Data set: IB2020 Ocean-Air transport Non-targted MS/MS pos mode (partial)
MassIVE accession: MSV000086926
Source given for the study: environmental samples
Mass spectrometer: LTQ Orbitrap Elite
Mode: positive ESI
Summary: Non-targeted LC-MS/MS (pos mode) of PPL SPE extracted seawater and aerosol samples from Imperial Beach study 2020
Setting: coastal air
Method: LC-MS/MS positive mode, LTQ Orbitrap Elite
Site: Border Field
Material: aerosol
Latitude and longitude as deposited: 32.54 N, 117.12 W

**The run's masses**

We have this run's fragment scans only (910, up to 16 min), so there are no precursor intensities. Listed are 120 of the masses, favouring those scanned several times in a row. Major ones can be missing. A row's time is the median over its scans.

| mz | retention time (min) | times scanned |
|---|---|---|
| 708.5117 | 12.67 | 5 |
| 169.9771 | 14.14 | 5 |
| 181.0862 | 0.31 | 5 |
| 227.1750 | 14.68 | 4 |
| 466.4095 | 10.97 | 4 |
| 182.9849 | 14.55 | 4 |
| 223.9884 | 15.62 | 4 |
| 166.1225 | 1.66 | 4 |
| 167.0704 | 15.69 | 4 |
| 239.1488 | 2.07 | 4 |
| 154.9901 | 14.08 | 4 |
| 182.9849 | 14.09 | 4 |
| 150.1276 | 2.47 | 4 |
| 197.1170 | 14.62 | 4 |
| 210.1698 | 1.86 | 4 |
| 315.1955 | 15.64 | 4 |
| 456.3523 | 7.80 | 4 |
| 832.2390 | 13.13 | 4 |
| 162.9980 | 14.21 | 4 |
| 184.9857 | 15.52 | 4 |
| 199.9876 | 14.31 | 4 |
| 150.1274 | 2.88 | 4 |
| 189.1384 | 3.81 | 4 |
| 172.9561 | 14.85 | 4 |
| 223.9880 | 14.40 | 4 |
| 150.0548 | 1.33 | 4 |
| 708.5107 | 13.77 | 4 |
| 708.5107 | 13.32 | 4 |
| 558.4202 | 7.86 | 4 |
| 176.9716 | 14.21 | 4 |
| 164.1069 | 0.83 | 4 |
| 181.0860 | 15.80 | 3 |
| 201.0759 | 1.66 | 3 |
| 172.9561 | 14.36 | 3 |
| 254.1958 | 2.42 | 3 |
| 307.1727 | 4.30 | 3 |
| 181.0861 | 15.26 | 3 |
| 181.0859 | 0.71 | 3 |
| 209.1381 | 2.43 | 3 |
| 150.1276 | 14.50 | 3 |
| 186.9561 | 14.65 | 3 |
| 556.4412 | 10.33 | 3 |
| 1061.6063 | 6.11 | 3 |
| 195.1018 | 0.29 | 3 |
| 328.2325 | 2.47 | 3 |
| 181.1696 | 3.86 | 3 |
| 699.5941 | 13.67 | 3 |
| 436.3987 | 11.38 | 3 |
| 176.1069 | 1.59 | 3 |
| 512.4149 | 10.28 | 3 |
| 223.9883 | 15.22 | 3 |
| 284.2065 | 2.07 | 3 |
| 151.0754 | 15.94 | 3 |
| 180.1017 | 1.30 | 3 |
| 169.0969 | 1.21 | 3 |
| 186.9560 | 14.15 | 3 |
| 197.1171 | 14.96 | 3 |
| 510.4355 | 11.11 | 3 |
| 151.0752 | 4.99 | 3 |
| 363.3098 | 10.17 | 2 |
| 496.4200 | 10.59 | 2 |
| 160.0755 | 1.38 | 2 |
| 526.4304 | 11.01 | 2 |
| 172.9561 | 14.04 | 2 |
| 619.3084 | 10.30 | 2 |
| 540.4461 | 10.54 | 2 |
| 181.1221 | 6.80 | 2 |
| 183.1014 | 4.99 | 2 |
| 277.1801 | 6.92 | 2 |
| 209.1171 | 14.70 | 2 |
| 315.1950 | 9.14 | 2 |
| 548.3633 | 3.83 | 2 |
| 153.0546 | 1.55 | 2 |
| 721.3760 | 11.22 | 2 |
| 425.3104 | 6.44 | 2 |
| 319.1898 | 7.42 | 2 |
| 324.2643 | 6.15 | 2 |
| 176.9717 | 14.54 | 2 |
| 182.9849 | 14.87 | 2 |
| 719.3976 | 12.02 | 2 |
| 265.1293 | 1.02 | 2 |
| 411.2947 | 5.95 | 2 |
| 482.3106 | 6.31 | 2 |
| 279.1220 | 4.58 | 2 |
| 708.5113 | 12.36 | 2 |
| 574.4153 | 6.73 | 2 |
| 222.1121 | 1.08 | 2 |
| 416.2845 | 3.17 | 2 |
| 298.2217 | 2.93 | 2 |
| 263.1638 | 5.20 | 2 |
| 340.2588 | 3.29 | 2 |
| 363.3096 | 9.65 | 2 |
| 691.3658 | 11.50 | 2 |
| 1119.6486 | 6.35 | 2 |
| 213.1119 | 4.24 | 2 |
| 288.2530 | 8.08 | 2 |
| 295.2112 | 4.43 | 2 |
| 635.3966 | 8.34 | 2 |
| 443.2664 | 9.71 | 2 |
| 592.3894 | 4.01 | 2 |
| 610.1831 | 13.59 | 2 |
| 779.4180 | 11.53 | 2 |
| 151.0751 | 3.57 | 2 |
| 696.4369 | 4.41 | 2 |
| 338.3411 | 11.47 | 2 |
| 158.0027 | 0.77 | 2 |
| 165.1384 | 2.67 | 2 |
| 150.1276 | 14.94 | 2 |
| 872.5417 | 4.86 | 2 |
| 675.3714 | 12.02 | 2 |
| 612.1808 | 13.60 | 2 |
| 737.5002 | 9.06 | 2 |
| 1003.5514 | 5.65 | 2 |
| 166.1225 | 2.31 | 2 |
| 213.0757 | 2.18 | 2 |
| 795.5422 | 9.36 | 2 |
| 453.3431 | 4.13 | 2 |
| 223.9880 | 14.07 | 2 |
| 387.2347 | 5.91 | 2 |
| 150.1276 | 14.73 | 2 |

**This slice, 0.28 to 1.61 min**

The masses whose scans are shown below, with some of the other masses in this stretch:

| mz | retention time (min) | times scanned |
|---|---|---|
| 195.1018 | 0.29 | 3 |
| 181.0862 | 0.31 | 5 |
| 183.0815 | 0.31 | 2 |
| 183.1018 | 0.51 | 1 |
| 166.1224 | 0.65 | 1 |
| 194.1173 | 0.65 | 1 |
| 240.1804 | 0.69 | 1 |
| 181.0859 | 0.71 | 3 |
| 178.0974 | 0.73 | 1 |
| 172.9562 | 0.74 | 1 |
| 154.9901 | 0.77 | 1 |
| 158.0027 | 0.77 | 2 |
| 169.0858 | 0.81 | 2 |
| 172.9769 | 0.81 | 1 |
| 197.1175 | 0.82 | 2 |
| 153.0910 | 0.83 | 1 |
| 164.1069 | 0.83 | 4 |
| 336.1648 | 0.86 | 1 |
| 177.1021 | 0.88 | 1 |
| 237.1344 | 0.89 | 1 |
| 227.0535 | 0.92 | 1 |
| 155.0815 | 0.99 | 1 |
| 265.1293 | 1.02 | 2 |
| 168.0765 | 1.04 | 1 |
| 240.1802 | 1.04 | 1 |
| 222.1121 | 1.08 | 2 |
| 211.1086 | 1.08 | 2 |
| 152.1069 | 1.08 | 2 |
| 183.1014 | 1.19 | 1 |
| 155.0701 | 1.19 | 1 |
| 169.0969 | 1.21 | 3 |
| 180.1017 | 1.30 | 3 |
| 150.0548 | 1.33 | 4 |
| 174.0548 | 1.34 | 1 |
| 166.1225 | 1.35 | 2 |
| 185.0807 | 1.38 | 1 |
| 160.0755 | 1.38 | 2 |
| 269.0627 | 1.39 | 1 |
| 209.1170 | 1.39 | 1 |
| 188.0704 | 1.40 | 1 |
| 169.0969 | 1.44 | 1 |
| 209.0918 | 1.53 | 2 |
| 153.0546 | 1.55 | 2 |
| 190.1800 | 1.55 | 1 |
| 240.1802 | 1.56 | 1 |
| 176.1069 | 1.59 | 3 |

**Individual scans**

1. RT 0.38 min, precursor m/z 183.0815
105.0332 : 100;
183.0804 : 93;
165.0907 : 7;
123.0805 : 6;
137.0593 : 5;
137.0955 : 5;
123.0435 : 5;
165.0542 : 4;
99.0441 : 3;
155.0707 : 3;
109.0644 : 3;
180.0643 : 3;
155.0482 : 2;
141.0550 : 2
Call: No confident formula. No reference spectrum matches.

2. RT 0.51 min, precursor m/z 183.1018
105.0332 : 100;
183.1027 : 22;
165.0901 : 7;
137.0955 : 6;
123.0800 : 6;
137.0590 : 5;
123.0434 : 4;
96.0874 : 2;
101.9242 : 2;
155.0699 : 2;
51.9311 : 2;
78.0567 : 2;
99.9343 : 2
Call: C10H15O3+; most likely C10H14O3 as [M+H]+. No structure assigned. (p = 0.97).
Annotated peaks: 183.1027: C10H15O3+ precursor; 165.0901: C10H13O2+ (loss of H2O); 137.0955: C9H13O+ (loss of CH2O2); 137.0590: C8H9O2+ (loss of C2H6O); 123.0800: C8H11O+ (loss of C2H4O2); 123.0434: C7H7O2+ (loss of C3H8O); 105.0332: C7H5O+

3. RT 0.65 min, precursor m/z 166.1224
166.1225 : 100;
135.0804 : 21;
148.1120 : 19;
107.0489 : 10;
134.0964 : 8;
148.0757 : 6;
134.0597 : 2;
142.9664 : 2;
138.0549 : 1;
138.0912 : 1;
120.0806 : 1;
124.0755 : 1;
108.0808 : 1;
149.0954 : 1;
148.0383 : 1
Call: Composition C10H16NO+; not identified further. (p = 1.00).
Annotated peaks: 166.1225: C10H16NO+ precursor; 148.1120: C10H14N+ (loss of H2O); 138.0912: C8H12NO+ (loss of C2H4); 135.0804: C9H11O+ (loss of CH5N); 134.0964: C9H12N+ (loss of CH4O); 120.0806: C8H10N+ (loss of C2H6O); 107.0489: C7H7O+ (loss of C3H9N)

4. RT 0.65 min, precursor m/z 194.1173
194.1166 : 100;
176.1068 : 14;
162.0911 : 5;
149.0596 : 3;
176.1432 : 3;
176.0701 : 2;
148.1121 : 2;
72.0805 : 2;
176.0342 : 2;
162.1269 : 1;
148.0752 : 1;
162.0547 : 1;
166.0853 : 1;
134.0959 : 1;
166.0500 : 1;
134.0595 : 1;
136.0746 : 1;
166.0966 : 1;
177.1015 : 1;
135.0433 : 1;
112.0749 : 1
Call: C11H16NO2+; most likely C11H15NO2 as [M+H]+. No structure assigned. (p = 0.80).
Annotated peaks: 194.1166: C11H16NO2+ precursor; 176.1068: C11H14NO+ (loss of H2O); 166.0853: C9H12NO2+ (loss of C2H4); 162.0911: C10H12NO+ (loss of CH4O); 149.0596: C9H9O2+ (loss of C2H7N); 148.1121: C10H14N+ (loss of CH2O2); 148.0752: C9H10NO+ (loss of C2H6O); 136.0746: C8H10NO+ (loss of C3H6O); 135.0433: C8H7O2+ (loss of C3H9N); 134.0959: C9H12N+ (loss of C2H4O2); 134.0595: C8H8NO+ (loss of C3H8O); 112.0749: C6H10NO+ (loss of C5H6O); 72.0805: C4H10N+ (loss of C7H6O2)

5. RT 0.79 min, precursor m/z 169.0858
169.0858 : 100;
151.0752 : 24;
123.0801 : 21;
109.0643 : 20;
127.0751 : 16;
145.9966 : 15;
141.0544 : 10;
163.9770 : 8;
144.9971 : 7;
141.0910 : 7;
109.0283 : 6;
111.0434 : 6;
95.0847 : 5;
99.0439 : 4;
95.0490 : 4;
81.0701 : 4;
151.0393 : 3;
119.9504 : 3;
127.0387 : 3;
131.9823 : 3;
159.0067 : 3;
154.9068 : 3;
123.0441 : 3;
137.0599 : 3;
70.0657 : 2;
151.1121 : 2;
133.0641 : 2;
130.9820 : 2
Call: C9H13O3+; most likely C9H12O3 as [M+H]+. No structure assigned. (p = 0.79).
Annotated peaks: 169.0858: C9H13O3+ precursor; 151.0752: C9H11O2+ (loss of H2O); 141.0910: C8H13O2+ (loss of CO); 141.0544: C7H9O3+ (loss of C2H4); 137.0599: C8H9O2+ (loss of CH4O); 133.0641: C9H9O+ (loss of 2 H2O); 127.0751: C7H11O2+ (loss of C2H2O); 127.0387: C6H7O3+ (loss of C3H6); 123.0801: C8H11O+ (loss of CH2O2); 123.0441: C7H7O2+ (loss of C2H6O); 111.0434: C6H7O2+ (loss of C3H6O); 109.0643: C7H9O+ (loss of C2H4O2); 109.0283: C6H5O2+ (loss of C3H8O); 99.0439: C5H7O2+ (loss of C4H6O); 95.0847: C7H11+ (loss of C2H2O3); 95.0490: C6H7O+ (loss of C3H6O2); 81.0701: C6H9+ (loss of C3H4O3)

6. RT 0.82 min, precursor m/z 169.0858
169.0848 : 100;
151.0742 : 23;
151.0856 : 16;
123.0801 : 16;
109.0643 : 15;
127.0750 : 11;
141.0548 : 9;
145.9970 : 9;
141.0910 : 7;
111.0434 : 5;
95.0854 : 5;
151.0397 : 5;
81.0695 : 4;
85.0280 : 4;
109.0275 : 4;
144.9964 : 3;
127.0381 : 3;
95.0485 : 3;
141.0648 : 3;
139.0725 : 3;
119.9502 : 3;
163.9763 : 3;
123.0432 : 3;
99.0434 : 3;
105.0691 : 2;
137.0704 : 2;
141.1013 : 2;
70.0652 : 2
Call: Composition C9H13O3+; not identified further. (p = 1.00).
Annotated peaks: 169.0848: C9H13O3+ precursor; 151.0742: C9H11O2+ (loss of H2O); 141.0910: C8H13O2+ (loss of CO); 141.0548: C7H9O3+ (loss of C2H4); 127.0750: C7H11O2+ (loss of C2H2O); 127.0381: C6H7O3+ (loss of C3H6); 123.0801: C8H11O+ (loss of CH2O2); 123.0432: C7H7O2+ (loss of C2H6O); 111.0434: C6H7O2+ (loss of C3H6O); 109.0643: C7H9O+ (loss of C2H4O2); 109.0275: C6H5O2+ (loss of C3H8O); 105.0691: C8H9+ (loss of CH2O2 + H2O); 99.0434: C5H7O2+ (loss of C4H6O); 95.0854: C7H11+ (loss of C2H2O3); 95.0485: C6H7O+ (loss of C3H6O2); 85.0280: C4H5O2+ (loss of C5H8O); 81.0695: C6H9+ (loss of C3H4O3)

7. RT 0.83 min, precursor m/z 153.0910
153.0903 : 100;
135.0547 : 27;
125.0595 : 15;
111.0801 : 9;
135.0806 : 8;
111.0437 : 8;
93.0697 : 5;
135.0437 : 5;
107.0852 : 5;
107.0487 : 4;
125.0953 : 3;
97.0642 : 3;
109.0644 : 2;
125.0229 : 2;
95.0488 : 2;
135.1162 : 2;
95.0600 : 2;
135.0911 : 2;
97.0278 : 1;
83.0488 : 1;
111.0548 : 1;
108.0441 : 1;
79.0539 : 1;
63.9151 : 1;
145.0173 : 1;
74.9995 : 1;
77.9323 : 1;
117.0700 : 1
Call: Composition C9H13O2+; not identified further. (p = 1.00).
Annotated peaks: 153.0903: C9H13O2+ precursor; 135.0806: C9H11O+ (loss of H2O); 125.0953: C8H13O+ (loss of CO); 125.0595: C7H9O2+ (loss of C2H4); 111.0801: C7H11O+ (loss of C2H2O); 111.0437: C6H7O2+ (loss of C3H6); 109.0644: C7H9O+ (loss of C2H4O); 107.0852: C8H11+ (loss of CH2O2); 107.0487: C7H7O+ (loss of C2H6O); 97.0642: C6H9O+ (loss of C3H4O); 97.0278: C5H5O2+ (loss of C4H8); 95.0488: C6H7O+ (loss of C3H6O); 93.0697: C7H9+ (loss of C2H4O2); 83.0488: C5H7O+ (loss of C4H6O)

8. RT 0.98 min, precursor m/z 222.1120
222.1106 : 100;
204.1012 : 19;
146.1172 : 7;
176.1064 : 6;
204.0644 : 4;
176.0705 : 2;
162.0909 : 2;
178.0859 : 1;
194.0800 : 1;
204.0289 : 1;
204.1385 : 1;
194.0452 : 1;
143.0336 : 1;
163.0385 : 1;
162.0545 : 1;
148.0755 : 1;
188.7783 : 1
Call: Composition C12H16NO3+; not identified further. (p = 1.00).
Annotated peaks: 222.1106: C12H16NO3+ precursor; 204.1012: C12H14NO2+ (loss of H2O); 194.0800: C10H12NO3+ (loss of C2H4); 178.0859: C10H12NO2+ (loss of C2H4O); 176.1064: C11H14NO+ (loss of CH2O2); 176.0705: C10H10NO2+ (loss of C2H6O); 162.0909: C10H12NO+ (loss of C2H4O2)

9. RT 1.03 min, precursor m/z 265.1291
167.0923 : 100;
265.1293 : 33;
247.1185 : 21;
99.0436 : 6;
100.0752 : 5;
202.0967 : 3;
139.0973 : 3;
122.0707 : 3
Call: C12H17N4O3+; most likely C12H16N4O3 as [M+H]+. No structure assigned. (p = 0.74).
Annotated peaks: 265.1293: C12H17N4O3+ precursor; 247.1185: C12H15N4O2+ (loss of H2O); 167.0923: C7H11N4O+ (loss of C5H6O2); 100.0752: C5H10NO+ (loss of C7H7N3O2); 99.0436: C5H7O2+ (loss of C7H10N4O)

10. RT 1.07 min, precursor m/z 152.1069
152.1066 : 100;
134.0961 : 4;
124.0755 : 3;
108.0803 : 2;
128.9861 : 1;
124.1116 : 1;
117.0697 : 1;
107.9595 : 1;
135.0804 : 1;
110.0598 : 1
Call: Composition C9H14NO+; not identified further. (p = 1.00).
Candidates for C9H15NO2 [M+H-H2O]+, with the chance of each: 2-(2,3,5,6,7,8-hexahydro-1H-pyrrolizin-1-yl)acetic acid, O=C(O)CC1CCN2CCCC12 16%; other 84%
Annotated peaks: 152.1066: C9H14NO+ precursor; 135.0804: C9H11O+ (loss of NH3); 134.0961: C9H12N+ (loss of H2O); 124.1116: C8H14N+ (loss of CO); 124.0755: C7H10NO+ (loss of C2H4); 117.0697: C9H9+ (loss of H2O + NH3); 110.0598: C6H8NO+ (loss of C3H6); 108.0803: C7H10N+ (loss of C2H4O)

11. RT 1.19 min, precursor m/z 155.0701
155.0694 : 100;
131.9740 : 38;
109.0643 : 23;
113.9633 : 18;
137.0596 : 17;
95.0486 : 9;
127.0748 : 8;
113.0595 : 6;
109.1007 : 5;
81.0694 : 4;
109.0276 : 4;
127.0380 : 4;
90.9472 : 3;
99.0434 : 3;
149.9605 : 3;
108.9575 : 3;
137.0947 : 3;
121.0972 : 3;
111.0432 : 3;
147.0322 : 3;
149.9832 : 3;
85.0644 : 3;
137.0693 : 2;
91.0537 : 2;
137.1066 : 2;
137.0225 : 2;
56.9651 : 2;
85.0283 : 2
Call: Composition C8H11O3+; not identified further. (p = 0.99).
Annotated peaks: 155.0694: C8H11O3+ precursor; 137.0596: C8H9O2+ (loss of H2O); 127.0748: C7H11O2+ (loss of CO); 127.0380: C6H7O3+ (loss of C2H4); 113.0595: C6H9O2+ (loss of C2H2O); 111.0432: C6H7O2+ (loss of C2H4O); 109.0643: C7H9O+ (loss of CH2O2); 109.0276: C6H5O2+ (loss of C2H6O); 99.0434: C5H7O2+ (loss of C3H4O); 95.0486: C6H7O+ (loss of C2H4O2); 91.0537: C7H7+ (loss of CH2O2 + H2O); 85.0644: C5H9O+ (loss of C3H2O2); 85.0283: C4H5O2+ (loss of C4H6O); 81.0694: C6H9+ (loss of C2H2O3)

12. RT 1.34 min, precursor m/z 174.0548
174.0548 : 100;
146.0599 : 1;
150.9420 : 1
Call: C10H8NO2+; most likely C10H7NO2 as [M+H]+. No structure assigned. A better scan would help confirm this. (p = 0.83).
Candidates for C10H7NO2 [M+H]+, with the chance of each: N-Phenylmaleimide, O=C1C=CC(=O)N1c1ccccc1 9%; 6-ethenyl-1H-indole-2,3-dione, C=Cc1ccc2c(c1)NC(=O)C2=O 3%; 8-hydroxyisoquinoline-5-carbaldehyde, O=Cc1ccc(O)c2cnccc12 3%; other 85%
Annotated peaks: 174.0548: C10H8NO2+ precursor; 146.0599: C9H8NO+ (loss of CO)

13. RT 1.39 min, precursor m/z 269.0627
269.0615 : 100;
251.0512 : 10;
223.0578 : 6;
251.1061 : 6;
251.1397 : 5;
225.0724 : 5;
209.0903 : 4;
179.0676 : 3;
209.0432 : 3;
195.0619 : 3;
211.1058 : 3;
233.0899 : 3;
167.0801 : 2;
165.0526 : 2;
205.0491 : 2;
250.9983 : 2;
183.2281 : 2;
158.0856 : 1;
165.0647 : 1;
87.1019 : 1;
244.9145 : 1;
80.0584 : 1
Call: Composition C10H14NaO7+; not identified further. A better scan would help confirm this.

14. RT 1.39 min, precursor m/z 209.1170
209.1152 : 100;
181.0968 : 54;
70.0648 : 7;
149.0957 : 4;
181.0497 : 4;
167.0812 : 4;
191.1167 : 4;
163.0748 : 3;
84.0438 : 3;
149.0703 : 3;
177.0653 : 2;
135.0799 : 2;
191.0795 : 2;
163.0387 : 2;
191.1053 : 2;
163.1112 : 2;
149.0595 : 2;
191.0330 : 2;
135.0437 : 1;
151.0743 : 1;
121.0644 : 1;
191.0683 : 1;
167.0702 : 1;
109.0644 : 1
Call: Small ions: 167.0812 C8H11N2O2+, 149.0957 C10H13O+, 70.0648 C4H8N+. No confident formula. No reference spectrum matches.

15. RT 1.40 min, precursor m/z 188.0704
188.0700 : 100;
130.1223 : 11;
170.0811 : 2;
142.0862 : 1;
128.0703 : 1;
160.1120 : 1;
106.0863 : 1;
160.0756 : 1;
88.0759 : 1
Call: Ion formula probably C11H10NO2+. May be an in-source fragment.

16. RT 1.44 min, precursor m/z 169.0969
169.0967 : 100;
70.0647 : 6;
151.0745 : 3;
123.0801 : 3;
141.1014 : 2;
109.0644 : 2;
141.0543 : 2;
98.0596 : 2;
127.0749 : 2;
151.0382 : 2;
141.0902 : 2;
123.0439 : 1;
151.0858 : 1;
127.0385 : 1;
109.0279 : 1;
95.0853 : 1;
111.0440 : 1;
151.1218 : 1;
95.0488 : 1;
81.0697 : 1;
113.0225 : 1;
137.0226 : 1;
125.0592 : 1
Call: C8H13N2O2+; most likely C8H12N2O2 as [M+H]+. No structure assigned. (p = 0.85).
Candidates for C8H12N2O2 [M+H]+, with the chance of each: Cyclo(-Ala-Pro), CC1N=C(O)C2CCCN2C1=O 47%; other 53%
Annotated peaks: 169.0967: C8H13N2O2+ precursor; 151.0858: C8H11N2O+ (loss of H2O); 141.1014: C7H13N2O+ (loss of CO); 127.0749: C7H11O2+ (loss of CH2N2); 125.0592: C7H9O2+ (loss of CH4N2); 123.0439: C7H7O2+ (loss of CH6N2); 111.0440: C6H7O2+ (loss of C2H6N2); 109.0644: C7H9O+ (loss of CH4N2O); 109.0279: C6H5O2+ (loss of C2H8N2); 98.0596: C5H8NO+ (loss of C3H5NO); 95.0853: C7H11+ (loss of CH2N2O2); 95.0488: C6H7O+ (loss of C2H6N2O); 81.0697: C6H9+ (loss of C2H4N2O2); 70.0647: C4H8N+ (loss of C4H5NO2)

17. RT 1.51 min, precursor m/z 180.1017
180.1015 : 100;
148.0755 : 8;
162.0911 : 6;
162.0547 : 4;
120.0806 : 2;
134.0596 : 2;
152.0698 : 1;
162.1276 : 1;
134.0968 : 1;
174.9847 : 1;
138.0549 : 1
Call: C10H14NO2+; most likely C10H13NO2 as [M+H]+. No structure assigned. (p = 0.81).
Annotated peaks: 180.1015: C10H14NO2+ precursor; 162.0911: C10H12NO+ (loss of H2O); 152.0698: C8H10NO2+ (loss of C2H4); 148.0755: C9H10NO+ (loss of CH4O); 138.0549: C7H8NO2+ (loss of C3H6); 134.0968: C9H12N+ (loss of CH2O2); 134.0596: C8H8NO+ (loss of C2H6O); 120.0806: C8H10N+ (loss of C2H4O2)

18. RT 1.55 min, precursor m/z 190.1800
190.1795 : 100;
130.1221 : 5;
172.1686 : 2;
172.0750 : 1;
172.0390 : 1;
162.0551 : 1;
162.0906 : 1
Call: Ion formula probably C10H24NO2+. (p = 0.84).
Annotated peaks: 190.1795: C10H24NO2+ precursor; 172.1686: C10H22NO+ (loss of H2O); 130.1221: C7H16NO+ (loss of C3H8O)

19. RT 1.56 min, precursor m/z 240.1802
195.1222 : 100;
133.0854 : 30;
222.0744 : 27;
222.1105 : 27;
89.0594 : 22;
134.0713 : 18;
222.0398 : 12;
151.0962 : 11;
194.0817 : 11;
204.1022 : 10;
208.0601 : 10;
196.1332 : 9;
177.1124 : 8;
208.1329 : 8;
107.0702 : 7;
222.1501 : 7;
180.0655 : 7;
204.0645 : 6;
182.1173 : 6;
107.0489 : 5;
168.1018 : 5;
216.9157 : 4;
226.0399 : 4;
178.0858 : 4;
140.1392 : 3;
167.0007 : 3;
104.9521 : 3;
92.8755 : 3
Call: Tentatively 3,6,9,12-Tetraoxatetradecan-1-ol, CCOCCOCCOCCOCCO (C10H22O5, [M+NH4]+).

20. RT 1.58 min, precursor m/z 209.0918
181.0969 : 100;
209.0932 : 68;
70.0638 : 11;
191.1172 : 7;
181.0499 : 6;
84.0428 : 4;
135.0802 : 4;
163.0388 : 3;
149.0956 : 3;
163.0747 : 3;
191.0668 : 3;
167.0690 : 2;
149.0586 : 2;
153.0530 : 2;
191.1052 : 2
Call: Mass differences fit CO to 181.0969. Tentative formulas, best first: C10H13N2O3+, score 0.81. Top candidate: [M+H]+ of C10H12N2O3. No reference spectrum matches.

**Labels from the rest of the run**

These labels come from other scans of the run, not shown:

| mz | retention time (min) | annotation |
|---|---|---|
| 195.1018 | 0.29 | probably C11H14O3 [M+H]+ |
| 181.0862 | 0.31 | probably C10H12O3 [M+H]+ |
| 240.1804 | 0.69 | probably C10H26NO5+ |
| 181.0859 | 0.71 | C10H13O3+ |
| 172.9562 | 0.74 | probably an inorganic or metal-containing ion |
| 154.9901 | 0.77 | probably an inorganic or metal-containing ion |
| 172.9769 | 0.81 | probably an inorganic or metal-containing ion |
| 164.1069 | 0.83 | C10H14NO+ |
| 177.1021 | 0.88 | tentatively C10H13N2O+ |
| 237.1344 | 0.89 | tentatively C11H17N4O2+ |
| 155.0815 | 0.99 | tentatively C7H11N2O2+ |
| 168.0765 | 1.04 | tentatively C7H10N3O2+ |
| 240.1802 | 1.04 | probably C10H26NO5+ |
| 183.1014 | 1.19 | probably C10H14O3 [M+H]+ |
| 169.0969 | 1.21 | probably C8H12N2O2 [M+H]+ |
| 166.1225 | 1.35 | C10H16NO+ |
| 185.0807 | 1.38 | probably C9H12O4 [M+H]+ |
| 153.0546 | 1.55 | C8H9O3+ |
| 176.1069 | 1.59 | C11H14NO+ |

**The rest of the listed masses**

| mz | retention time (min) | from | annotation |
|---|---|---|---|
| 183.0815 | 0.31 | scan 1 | not assigned |
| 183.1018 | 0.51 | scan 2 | probably C10H14O3 [M+H]+ |
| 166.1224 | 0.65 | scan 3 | C10H16NO+ |
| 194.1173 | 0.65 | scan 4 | probably C11H15NO2 [M+H]+ |
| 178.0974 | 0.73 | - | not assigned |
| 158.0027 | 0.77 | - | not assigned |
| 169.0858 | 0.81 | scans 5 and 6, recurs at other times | probably C9H12O3 [M+H]+ (perhaps background, or a peak's tail) |
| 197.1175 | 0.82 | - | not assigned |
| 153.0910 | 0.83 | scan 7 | C9H13O2+ |
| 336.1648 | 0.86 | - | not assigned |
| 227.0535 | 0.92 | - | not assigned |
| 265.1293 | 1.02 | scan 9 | probably C12H16N4O3 [M+H]+ |
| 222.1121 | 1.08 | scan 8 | C12H16NO3+ |
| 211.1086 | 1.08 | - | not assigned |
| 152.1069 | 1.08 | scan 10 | C9H14NO+ |
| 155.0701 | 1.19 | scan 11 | C8H11O3+ |
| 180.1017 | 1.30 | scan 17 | probably C10H13NO2 [M+H]+ |
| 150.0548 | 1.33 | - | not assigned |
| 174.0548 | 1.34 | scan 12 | probably C10H7NO2 [M+H]+ |
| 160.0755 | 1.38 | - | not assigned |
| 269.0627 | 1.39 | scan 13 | probably C10H14NaO7+ |
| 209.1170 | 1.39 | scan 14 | not assigned |
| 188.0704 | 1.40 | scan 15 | tentatively C11H10NO2+ |
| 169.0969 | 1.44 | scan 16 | probably C8H12N2O2 [M+H]+ |
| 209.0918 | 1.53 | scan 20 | not assigned |
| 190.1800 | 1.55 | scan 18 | tentatively C10H24NO2+ |
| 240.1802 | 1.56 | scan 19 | tentatively 3,6,9,12-Tetraoxatetradecan-1-ol, C10H22O5 [M+NH4]+, usually a lab contaminant |